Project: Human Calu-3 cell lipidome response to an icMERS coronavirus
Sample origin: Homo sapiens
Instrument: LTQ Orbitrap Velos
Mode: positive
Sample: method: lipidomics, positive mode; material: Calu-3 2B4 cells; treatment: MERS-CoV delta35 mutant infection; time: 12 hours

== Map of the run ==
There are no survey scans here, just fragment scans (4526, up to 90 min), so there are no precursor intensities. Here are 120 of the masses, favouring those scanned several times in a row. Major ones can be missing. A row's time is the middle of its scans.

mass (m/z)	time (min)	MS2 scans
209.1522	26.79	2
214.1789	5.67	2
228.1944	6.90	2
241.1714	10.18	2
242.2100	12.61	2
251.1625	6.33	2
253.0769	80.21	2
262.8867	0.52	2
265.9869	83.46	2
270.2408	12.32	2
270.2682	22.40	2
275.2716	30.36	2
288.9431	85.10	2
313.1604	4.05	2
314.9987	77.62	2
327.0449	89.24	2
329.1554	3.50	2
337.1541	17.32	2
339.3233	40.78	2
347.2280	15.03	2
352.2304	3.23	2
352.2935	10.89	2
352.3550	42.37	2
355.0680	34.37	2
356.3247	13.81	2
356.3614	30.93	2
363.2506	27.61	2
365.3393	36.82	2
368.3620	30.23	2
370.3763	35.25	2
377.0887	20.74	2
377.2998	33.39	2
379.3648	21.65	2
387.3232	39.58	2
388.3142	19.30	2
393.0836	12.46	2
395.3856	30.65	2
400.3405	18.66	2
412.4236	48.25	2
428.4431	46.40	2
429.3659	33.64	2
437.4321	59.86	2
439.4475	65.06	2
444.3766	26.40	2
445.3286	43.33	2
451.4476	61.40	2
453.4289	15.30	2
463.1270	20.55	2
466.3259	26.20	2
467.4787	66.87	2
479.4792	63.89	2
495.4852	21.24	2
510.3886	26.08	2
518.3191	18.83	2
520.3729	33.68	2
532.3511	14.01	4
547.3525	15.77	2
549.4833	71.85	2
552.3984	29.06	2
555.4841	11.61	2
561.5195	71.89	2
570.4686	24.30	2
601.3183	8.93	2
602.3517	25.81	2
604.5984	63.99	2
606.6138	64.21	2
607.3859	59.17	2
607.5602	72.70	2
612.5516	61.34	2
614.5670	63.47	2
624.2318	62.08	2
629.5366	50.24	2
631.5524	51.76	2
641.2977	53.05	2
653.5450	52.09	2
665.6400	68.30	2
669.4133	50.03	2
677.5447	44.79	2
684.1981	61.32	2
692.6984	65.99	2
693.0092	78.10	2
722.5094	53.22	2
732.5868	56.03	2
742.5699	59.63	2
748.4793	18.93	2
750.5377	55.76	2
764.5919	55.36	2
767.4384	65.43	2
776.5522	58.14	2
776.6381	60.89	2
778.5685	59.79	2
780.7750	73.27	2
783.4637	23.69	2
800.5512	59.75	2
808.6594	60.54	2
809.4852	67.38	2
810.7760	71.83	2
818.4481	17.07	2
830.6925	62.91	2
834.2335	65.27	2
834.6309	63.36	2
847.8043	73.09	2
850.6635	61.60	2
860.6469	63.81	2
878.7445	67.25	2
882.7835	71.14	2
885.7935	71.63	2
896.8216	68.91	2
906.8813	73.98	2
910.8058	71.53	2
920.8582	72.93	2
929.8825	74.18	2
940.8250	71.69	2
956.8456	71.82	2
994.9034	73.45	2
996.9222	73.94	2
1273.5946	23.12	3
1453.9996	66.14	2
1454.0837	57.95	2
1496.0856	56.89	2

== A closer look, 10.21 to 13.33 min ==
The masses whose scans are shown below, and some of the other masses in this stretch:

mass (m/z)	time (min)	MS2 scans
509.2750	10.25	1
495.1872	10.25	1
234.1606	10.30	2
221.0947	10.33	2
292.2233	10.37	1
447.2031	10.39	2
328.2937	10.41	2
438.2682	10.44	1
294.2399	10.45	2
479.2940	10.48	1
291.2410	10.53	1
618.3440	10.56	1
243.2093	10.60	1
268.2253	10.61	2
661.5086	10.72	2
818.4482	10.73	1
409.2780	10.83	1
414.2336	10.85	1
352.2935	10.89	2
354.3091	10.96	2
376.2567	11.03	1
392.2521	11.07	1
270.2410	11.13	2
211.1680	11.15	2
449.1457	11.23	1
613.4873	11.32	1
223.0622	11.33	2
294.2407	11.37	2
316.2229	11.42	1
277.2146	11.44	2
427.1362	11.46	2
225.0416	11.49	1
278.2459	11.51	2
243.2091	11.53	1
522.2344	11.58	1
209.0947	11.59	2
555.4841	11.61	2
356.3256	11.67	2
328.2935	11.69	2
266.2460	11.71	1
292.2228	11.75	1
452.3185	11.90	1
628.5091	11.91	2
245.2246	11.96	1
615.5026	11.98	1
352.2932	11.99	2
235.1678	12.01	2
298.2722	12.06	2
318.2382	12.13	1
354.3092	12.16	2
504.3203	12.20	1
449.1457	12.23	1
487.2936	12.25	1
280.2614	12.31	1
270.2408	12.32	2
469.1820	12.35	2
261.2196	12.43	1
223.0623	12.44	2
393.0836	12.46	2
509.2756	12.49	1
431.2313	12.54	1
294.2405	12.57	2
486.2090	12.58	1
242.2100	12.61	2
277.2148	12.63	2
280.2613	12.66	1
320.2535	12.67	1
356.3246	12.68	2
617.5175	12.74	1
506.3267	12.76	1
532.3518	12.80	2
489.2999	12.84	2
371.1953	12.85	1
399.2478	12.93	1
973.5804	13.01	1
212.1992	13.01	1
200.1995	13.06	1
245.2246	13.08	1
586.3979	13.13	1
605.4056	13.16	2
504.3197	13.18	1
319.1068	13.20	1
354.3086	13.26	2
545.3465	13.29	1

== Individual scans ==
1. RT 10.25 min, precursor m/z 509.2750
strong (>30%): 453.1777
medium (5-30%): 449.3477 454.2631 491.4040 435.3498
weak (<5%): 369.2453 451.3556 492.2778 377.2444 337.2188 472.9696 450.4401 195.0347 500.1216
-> Ion formula C29H43NaO4P+; adduct and structure open. Another ion of the same compound would help confirm this.

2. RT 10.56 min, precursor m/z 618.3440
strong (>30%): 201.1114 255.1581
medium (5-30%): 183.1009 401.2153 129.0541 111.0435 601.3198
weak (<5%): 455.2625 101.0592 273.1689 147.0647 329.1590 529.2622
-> [M+NH4]+ of C30H48O12: (AA-BD)3 cyclic, O=C1CCCCC(=O)OCCCCOC(=O)CCCCC(=O)OCCCCOC(=O)CCCCC(=O)OCCCCO1, or an isomer much like it. Confidence 0.92. Likely class: Carboxylic acids and derivatives.
Candidates for C30H48O12 [M+NH4]+, with the chance of each: (AA-BD)3 cyclic, O=C1CCCCC(=O)OCCCCOC(=O)CCCCC(=O)OCCCCOC(=O)CCCCC(=O)OCCCCO1, p=0.41; none of these, p=0.59
Peaks: m/z 111.0435 C6H7O2+; m/z 129.0541 C6H9O3+; m/z 183.1009 C10H15O3+; m/z 201.1114 C10H17O4+; m/z 255.1581 C14H23O4+; m/z 401.2153 C20H33O8+; m/z 455.2625 C24H39O8+; m/z 601.3198 C30H49O12+

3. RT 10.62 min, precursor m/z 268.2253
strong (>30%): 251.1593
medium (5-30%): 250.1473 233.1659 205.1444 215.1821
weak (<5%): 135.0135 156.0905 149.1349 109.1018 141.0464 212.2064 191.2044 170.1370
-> Ion formula C16H30NO2+; adduct and structure open. A better scan would help confirm this. Some main peaks are unassigned, so the spectrum may be mixed.

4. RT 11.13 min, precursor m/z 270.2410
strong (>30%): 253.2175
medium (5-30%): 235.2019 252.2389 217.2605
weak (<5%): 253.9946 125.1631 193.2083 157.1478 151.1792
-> Ion formula probably C16H32NO2+. A better scan would help confirm this.

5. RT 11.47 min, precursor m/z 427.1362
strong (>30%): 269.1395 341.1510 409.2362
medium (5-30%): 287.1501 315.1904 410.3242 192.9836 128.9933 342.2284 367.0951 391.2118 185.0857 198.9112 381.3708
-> Ion formula probably C23H23O8+. A better scan would help confirm this. Some main peaks are unassigned, so the spectrum may be mixed.

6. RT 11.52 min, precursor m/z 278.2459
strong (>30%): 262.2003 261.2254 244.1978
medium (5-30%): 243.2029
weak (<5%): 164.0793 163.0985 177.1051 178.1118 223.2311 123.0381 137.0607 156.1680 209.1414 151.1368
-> Ion formula probably C18H32NO+. A better scan would help confirm this. Some main peaks are unassigned, so the spectrum may be mixed.

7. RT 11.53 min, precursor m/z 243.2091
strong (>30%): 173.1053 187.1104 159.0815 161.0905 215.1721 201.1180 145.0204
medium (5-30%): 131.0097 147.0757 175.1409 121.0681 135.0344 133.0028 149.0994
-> Ion formula C18H27+; adduct and structure open. A better scan would help confirm this. Some main peaks are unassigned, so the spectrum may be mixed.

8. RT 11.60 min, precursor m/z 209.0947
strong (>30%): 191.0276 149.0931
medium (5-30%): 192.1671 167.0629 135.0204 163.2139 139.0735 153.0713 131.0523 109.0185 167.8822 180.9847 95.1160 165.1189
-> Ion formula C15H13O+; adduct and structure open. A better scan would help confirm this. Some main peaks are unassigned, so the spectrum may be mixed.

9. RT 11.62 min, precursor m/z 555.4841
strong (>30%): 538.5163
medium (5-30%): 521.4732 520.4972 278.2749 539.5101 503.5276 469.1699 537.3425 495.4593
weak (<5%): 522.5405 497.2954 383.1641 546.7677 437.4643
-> Ion formula probably C36H63N2O2+. A better scan would help confirm this. Some main peaks are unassigned, so the spectrum may be mixed.

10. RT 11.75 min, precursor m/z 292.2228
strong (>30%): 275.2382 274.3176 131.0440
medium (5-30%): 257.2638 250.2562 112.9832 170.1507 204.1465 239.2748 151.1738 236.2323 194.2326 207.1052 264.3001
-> Ion formula probably C16H31NNaO2+. Another ion of the same compound would help confirm this. Some main peaks are unassigned, so the spectrum may be mixed.

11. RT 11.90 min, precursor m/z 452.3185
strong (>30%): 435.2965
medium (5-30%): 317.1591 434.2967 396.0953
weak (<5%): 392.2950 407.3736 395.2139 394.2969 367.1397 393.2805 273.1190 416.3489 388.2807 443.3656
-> Ion formula C22H46NO8+; adduct and structure open. A better scan would help confirm this.

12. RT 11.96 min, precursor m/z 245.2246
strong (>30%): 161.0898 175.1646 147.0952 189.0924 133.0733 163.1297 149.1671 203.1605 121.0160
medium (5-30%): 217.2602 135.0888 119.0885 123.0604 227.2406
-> Ion formula C18H29+; adduct and structure open. A better scan would help confirm this. Some main peaks are unassigned, so the spectrum may be mixed.

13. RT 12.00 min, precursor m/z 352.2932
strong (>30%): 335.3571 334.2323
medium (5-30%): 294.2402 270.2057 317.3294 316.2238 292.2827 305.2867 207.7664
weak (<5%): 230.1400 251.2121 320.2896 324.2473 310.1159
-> Ion formula probably C20H38N3O2+. A better scan would help confirm this. Some main peaks are unassigned, so the spectrum may be mixed.

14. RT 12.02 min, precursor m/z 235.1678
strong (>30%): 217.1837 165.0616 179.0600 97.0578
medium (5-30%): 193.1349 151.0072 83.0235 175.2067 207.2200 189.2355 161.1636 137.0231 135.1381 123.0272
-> Ion formula C15H23O2+; adduct and structure open. A better scan would help confirm this. Some main peaks are unassigned, so the spectrum may be mixed.

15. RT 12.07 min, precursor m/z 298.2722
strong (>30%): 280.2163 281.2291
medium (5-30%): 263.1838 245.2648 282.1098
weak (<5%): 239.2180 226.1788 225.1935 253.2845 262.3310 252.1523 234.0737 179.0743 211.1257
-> Ion formula probably C18H36NO2+. Some main peaks are unassigned, so the spectrum may be mixed.

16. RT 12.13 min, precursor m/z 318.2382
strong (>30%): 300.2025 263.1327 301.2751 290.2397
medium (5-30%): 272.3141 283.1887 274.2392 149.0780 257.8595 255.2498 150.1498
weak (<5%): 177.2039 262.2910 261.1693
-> Ion formula probably C18H33NNaO2+. Another ion of the same compound would help confirm this.

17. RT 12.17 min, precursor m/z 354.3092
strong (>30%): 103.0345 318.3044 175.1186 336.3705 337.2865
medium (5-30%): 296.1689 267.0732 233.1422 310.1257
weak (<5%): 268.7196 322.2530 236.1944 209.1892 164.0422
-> Reads as siloxane background ion. A better scan would help confirm this. Confidence 0.93.

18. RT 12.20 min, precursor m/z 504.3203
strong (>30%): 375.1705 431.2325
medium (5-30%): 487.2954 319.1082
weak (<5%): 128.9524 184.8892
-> Ion formula probably C29H47NO4P+. Confidence 0.59.
Candidates for C29H43O4P [M+NH4]+, with the chance of each: CC(C)(C)c1cc2c(c(C(C)(C)C)c1)OP(=O)(O)Oc1c(cc(C(C)(C)C)cc1C(C)(C)C)C2, p=0.47; none of these, p=0.53
Peaks: m/z 319.1082 C17H20O4P+; m/z 375.1705 C21H28O4P+; m/z 431.2325 C25H36O4P+; m/z 487.2954 C29H44O4P+

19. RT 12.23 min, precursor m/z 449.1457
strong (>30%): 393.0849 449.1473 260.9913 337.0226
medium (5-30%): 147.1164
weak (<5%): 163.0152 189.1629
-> Ranked ion formulas (unconfirmed): C19H31O8P2+, score 0.49; C24H27NaO5P+, score 0.13. Mass differences fit C4H8 to 393.0849. Low-mass fragments fit 147.1164 C11H15+.

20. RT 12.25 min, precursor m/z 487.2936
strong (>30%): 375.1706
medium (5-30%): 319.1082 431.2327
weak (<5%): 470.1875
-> [M+H]+ of C29H43O4P; best candidate, uncertain: CC(C)(C)c1cc2c(c(C(C)(C)C)c1)OP(=O)(O)Oc1c(cc(C(C)(C)C)cc1C(C)(C)C)C2. Confidence 0.53. Likely class: Organic phosphoric acids and derivatives.
Candidates for C29H43O4P [M+H]+, with the chance of each: CC(C)(C)c1cc2c(c(C(C)(C)C)c1)OP(=O)(O)Oc1c(cc(C(C)(C)C)cc1C(C)(C)C)C2, p=0.53; CC(C)(C)c1ccc2c(C(C)(C)C)c1Cc1c(C(C)(C)C)ccc(c1C(C)(C)C)OP(=O)(O)O2, p=0.04; COP1(=O)Oc2c(cc(C(C)(C)C)cc2C(C)(C)C)-c2cc(C(C)(C)C)cc(C(C)(C)C)c2O1, p=0.04; CC(C)(C)c1cc2c(c(C(C)(C)C)c1)Cc1c(cc(C(C)(C)C)cc1C(C)(C)C)OP(=O)(O)O2, p=0.04; none of these, p=0.35
Peaks: m/z 319.1082 C17H20O4P+; m/z 375.1706 C21H28O4P+; m/z 431.2327 C25H36O4P+

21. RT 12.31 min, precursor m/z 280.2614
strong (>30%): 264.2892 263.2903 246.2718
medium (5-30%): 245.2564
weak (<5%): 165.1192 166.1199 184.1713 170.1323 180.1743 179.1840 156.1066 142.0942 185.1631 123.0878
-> Ion formula C18H34NO+; adduct and structure open. A better scan would help confirm this. Some main peaks are unassigned, so the spectrum may be mixed.

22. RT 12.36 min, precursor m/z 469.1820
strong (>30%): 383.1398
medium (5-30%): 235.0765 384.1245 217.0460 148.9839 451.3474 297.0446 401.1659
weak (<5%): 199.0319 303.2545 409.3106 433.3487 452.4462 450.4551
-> Ion formula probably C26H29O8+. Another ion of the same compound would help confirm this. Some main peaks are unassigned, so the spectrum may be mixed.

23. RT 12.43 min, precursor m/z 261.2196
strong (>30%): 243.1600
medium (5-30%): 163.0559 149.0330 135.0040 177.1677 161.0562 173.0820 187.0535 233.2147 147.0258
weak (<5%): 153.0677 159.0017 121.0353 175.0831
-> Ion formula C18H29O+; adduct and structure open. A better scan would help confirm this. Some main peaks are unassigned, so the spectrum may be mixed.

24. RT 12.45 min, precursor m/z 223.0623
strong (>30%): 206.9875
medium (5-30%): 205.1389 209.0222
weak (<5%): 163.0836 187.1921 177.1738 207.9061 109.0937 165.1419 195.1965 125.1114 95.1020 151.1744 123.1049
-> Reads as siloxane background ion. A better scan would help confirm this. Confidence 0.93.

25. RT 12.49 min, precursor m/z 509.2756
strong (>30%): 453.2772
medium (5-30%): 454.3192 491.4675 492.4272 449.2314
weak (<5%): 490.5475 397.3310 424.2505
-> Ion formula C29H43NaO4P+; adduct and structure open. Another ion of the same compound would help confirm this.

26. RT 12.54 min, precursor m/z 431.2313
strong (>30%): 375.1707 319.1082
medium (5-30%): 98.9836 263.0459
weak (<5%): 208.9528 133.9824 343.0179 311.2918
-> Ranked ion formulas (unconfirmed): C25H36O4P+, score 0.37. Mass differences fit C4H8 to 375.1707.

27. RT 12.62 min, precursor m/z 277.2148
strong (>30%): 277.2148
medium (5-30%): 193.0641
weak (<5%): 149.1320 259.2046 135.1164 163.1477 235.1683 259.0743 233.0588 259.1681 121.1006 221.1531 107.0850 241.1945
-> C18H29O2+; most likely C18H28O2 as [M+H]+. No structure assigned. Confidence 0.72.
Peaks: m/z 107.0850 C8H11+; m/z 121.1006 C9H13+; m/z 135.1164 C10H15+; m/z 149.1320 C11H17+; m/z 163.1477 C12H19+; m/z 221.1531 C14H21O2+; m/z 235.1683 C15H23O2+; m/z 241.1945 C18H25+; m/z 259.2046 C18H27O+; m/z 277.2148 C18H29O2+ (precursor)

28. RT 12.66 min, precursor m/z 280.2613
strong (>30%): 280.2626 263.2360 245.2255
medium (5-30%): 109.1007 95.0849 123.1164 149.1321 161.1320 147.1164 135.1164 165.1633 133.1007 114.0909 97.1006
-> Likely the lipid FA 18:2 amide (C18H33NO, [M+H]+). Confidence 0.72.
Peaks: m/z 95.0849 C7H11+; m/z 97.1006 C7H13+; m/z 109.1007 C8H13+; m/z 114.0909 C6H12NO+; m/z 123.1164 C9H15+; m/z 133.1007 C10H13+; m/z 135.1164 C10H15+; m/z 147.1164 C11H15+; m/z 149.1321 C11H17+; m/z 165.1633 C12H21+; m/z 245.2255 C18H29+; m/z 263.2360 C18H31O+; m/z 280.2626 C18H34NO+ (precursor)

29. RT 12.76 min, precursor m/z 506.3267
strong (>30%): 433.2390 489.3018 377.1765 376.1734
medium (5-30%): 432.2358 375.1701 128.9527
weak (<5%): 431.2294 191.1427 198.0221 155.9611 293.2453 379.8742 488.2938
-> Ranked ion formulas (unconfirmed): C23H49NNaO9+, score 0.08. Mass differences fit NH3 to 489.3018.

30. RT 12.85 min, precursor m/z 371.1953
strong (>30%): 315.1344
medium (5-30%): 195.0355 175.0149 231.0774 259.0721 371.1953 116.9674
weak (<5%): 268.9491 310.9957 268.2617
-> Ranked ion formulas (unconfirmed): C19H32O5P+, score 0.35. Mass differences fit C4H8 to 315.1344.

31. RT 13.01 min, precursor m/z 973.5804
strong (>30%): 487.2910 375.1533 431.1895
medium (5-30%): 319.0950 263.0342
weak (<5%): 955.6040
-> Ion formula probably C58H87O8P2+. Another ion of the same compound would help confirm this.

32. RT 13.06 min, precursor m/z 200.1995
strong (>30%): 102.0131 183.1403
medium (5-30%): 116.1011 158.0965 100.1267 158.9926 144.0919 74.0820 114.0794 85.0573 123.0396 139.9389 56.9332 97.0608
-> Ion formula probably C12H26NO+. Some main peaks are unassigned, so the spectrum may be mixed.

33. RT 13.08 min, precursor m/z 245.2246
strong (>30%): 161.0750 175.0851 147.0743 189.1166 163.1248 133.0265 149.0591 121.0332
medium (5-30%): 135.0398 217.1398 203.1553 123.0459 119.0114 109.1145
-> Ion formula C18H29+; adduct and structure open. A better scan would help confirm this. Some main peaks are unassigned, so the spectrum may be mixed.

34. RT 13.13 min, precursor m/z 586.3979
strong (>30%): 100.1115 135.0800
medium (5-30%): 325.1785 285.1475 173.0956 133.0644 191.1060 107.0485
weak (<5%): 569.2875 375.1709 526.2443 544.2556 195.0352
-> Ranked ion formulas (unconfirmed): C35H57NO4P+, score 0.31. Low-mass fragments fit 135.0800 C9H11O+, 107.0485 C7H7O+, 100.1115 C6H14N+.

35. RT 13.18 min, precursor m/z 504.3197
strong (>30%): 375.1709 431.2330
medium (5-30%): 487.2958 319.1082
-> Ion formula probably C29H47NO4P+. Confidence 0.59.
Candidates for C29H43O4P [M+NH4]+, with the chance of each: CC(C)(C)c1cc2c(c(C(C)(C)C)c1)OP(=O)(O)Oc1c(cc(C(C)(C)C)cc1C(C)(C)C)C2, p=0.47; none of these, p=0.53
Peaks: m/z 319.1082 C17H20O4P+; m/z 375.1709 C21H28O4P+; m/z 431.2330 C25H36O4P+; m/z 487.2958 C29H44O4P+

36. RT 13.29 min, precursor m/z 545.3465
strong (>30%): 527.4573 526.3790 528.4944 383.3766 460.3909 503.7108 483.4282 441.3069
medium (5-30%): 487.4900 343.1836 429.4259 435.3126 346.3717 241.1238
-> Ion formula probably C31H50N2O4P+. Another ion of the same compound would help confirm this. Some main peaks are unassigned, so the spectrum may be mixed.

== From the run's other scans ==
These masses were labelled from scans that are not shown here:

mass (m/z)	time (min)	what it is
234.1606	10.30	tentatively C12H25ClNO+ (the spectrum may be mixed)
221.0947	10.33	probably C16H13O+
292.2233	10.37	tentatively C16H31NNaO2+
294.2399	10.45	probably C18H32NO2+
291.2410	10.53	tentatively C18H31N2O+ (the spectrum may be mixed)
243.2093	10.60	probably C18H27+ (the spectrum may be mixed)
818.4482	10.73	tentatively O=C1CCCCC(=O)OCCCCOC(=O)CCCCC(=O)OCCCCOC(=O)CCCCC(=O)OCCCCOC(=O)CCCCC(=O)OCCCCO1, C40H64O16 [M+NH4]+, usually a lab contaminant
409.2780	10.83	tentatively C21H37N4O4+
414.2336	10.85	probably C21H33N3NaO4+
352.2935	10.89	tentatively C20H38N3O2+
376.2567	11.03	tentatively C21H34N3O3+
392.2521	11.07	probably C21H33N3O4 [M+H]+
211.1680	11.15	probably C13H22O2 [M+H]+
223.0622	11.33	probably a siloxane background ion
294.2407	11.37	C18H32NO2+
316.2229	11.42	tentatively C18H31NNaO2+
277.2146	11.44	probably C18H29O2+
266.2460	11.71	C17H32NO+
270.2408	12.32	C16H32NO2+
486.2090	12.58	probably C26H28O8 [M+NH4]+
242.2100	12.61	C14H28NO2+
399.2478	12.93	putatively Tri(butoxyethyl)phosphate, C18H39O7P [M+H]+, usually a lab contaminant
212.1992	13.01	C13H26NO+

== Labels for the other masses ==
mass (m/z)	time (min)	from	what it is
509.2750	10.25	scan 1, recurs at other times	probably C29H43NaO4P+ (perhaps background, or a peak's tail)
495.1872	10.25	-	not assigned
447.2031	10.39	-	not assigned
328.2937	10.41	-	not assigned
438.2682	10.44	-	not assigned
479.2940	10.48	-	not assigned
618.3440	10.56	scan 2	(AA-BD)3 cyclic or an isomer, C30H48O12 [M+NH4]+, usually a lab contaminant
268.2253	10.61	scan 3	probably C16H30NO2+ (the spectrum may be mixed)
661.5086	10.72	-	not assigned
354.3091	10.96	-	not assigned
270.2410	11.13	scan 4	tentatively C16H32NO2+
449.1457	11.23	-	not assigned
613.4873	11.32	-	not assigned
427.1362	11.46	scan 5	tentatively C23H23O8+ (the spectrum may be mixed)
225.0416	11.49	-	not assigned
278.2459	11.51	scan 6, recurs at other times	tentatively C18H32NO+ (the spectrum may be mixed) (perhaps background, or a peak's tail)
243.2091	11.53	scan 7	probably C18H27+ (the spectrum may be mixed)
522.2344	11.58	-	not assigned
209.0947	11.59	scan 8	probably C15H13O+ (the spectrum may be mixed)
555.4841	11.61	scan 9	tentatively C36H63N2O2+ (the spectrum may be mixed)
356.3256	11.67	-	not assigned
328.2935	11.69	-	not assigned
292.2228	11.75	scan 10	tentatively C16H31NNaO2+ (the spectrum may be mixed)
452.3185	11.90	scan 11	probably C22H46NO8+
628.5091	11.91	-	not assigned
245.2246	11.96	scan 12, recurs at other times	probably C18H29+ (the spectrum may be mixed) (perhaps background, or a peak's tail)
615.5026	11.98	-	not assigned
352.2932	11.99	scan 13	tentatively C20H38N3O2+ (the spectrum may be mixed)
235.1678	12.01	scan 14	probably C15H23O2+ (the spectrum may be mixed)
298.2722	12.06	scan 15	tentatively C18H36NO2+ (the spectrum may be mixed)
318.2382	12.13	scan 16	tentatively C18H33NNaO2+
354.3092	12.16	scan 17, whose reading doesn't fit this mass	not assigned
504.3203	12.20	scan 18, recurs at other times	tentatively C29H47NO4P+ (perhaps background, or a peak's tail)
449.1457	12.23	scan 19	not assigned
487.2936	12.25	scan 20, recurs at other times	tentatively CC(C)(C)c1cc2c(c(C(C)(C)C)c1)OP(=O)(O)Oc1c(cc(C(C)(C)C)cc1C(C)(C)C)C2, C29H43O4P [M+H]+, usually a lab contaminant (perhaps background, or a peak's tail)
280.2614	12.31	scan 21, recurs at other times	probably C18H34NO+ (the spectrum may be mixed) (perhaps background, or a peak's tail)
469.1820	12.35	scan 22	tentatively C26H29O8+ (the spectrum may be mixed)
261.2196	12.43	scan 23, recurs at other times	probably C18H29O+ (the spectrum may be mixed) (perhaps background, or a peak's tail)
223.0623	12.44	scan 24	probably a siloxane background ion
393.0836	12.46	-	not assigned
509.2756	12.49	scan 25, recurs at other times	probably C29H43NaO4P+ (perhaps background, or a peak's tail)
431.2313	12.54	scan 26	not assigned
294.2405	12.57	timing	probably [M+NH4]+ of the molecule that gives 277.2148 (C18H28O2)
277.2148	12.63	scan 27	probably C18H28O2 [M+H]+
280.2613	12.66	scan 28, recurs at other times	likely FA 18:2 amide, C18H33NO [M+H]+ (perhaps background, or a peak's tail)
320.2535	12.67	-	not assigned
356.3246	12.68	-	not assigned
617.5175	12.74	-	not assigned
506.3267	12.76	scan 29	not assigned
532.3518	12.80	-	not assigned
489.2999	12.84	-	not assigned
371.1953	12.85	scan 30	not assigned
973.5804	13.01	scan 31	tentatively C58H87O8P2+
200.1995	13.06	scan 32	tentatively C12H26NO+ (the spectrum may be mixed)
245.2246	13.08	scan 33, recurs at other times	probably C18H29+ (the spectrum may be mixed) (perhaps background, or a peak's tail)
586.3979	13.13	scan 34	not assigned
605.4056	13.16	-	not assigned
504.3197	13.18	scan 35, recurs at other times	tentatively C29H47NO4P+ (perhaps background, or a peak's tail)
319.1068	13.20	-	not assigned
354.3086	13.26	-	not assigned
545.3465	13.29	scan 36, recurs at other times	tentatively C31H50N2O4P+ (the spectrum may be mixed) (perhaps background, or a peak's tail)

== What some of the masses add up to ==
- At 12.63 min, 2 masses probably come from one molecule, C18H28O2: 277.2148 [M+H]+ and 294.2405 [M+NH4]+.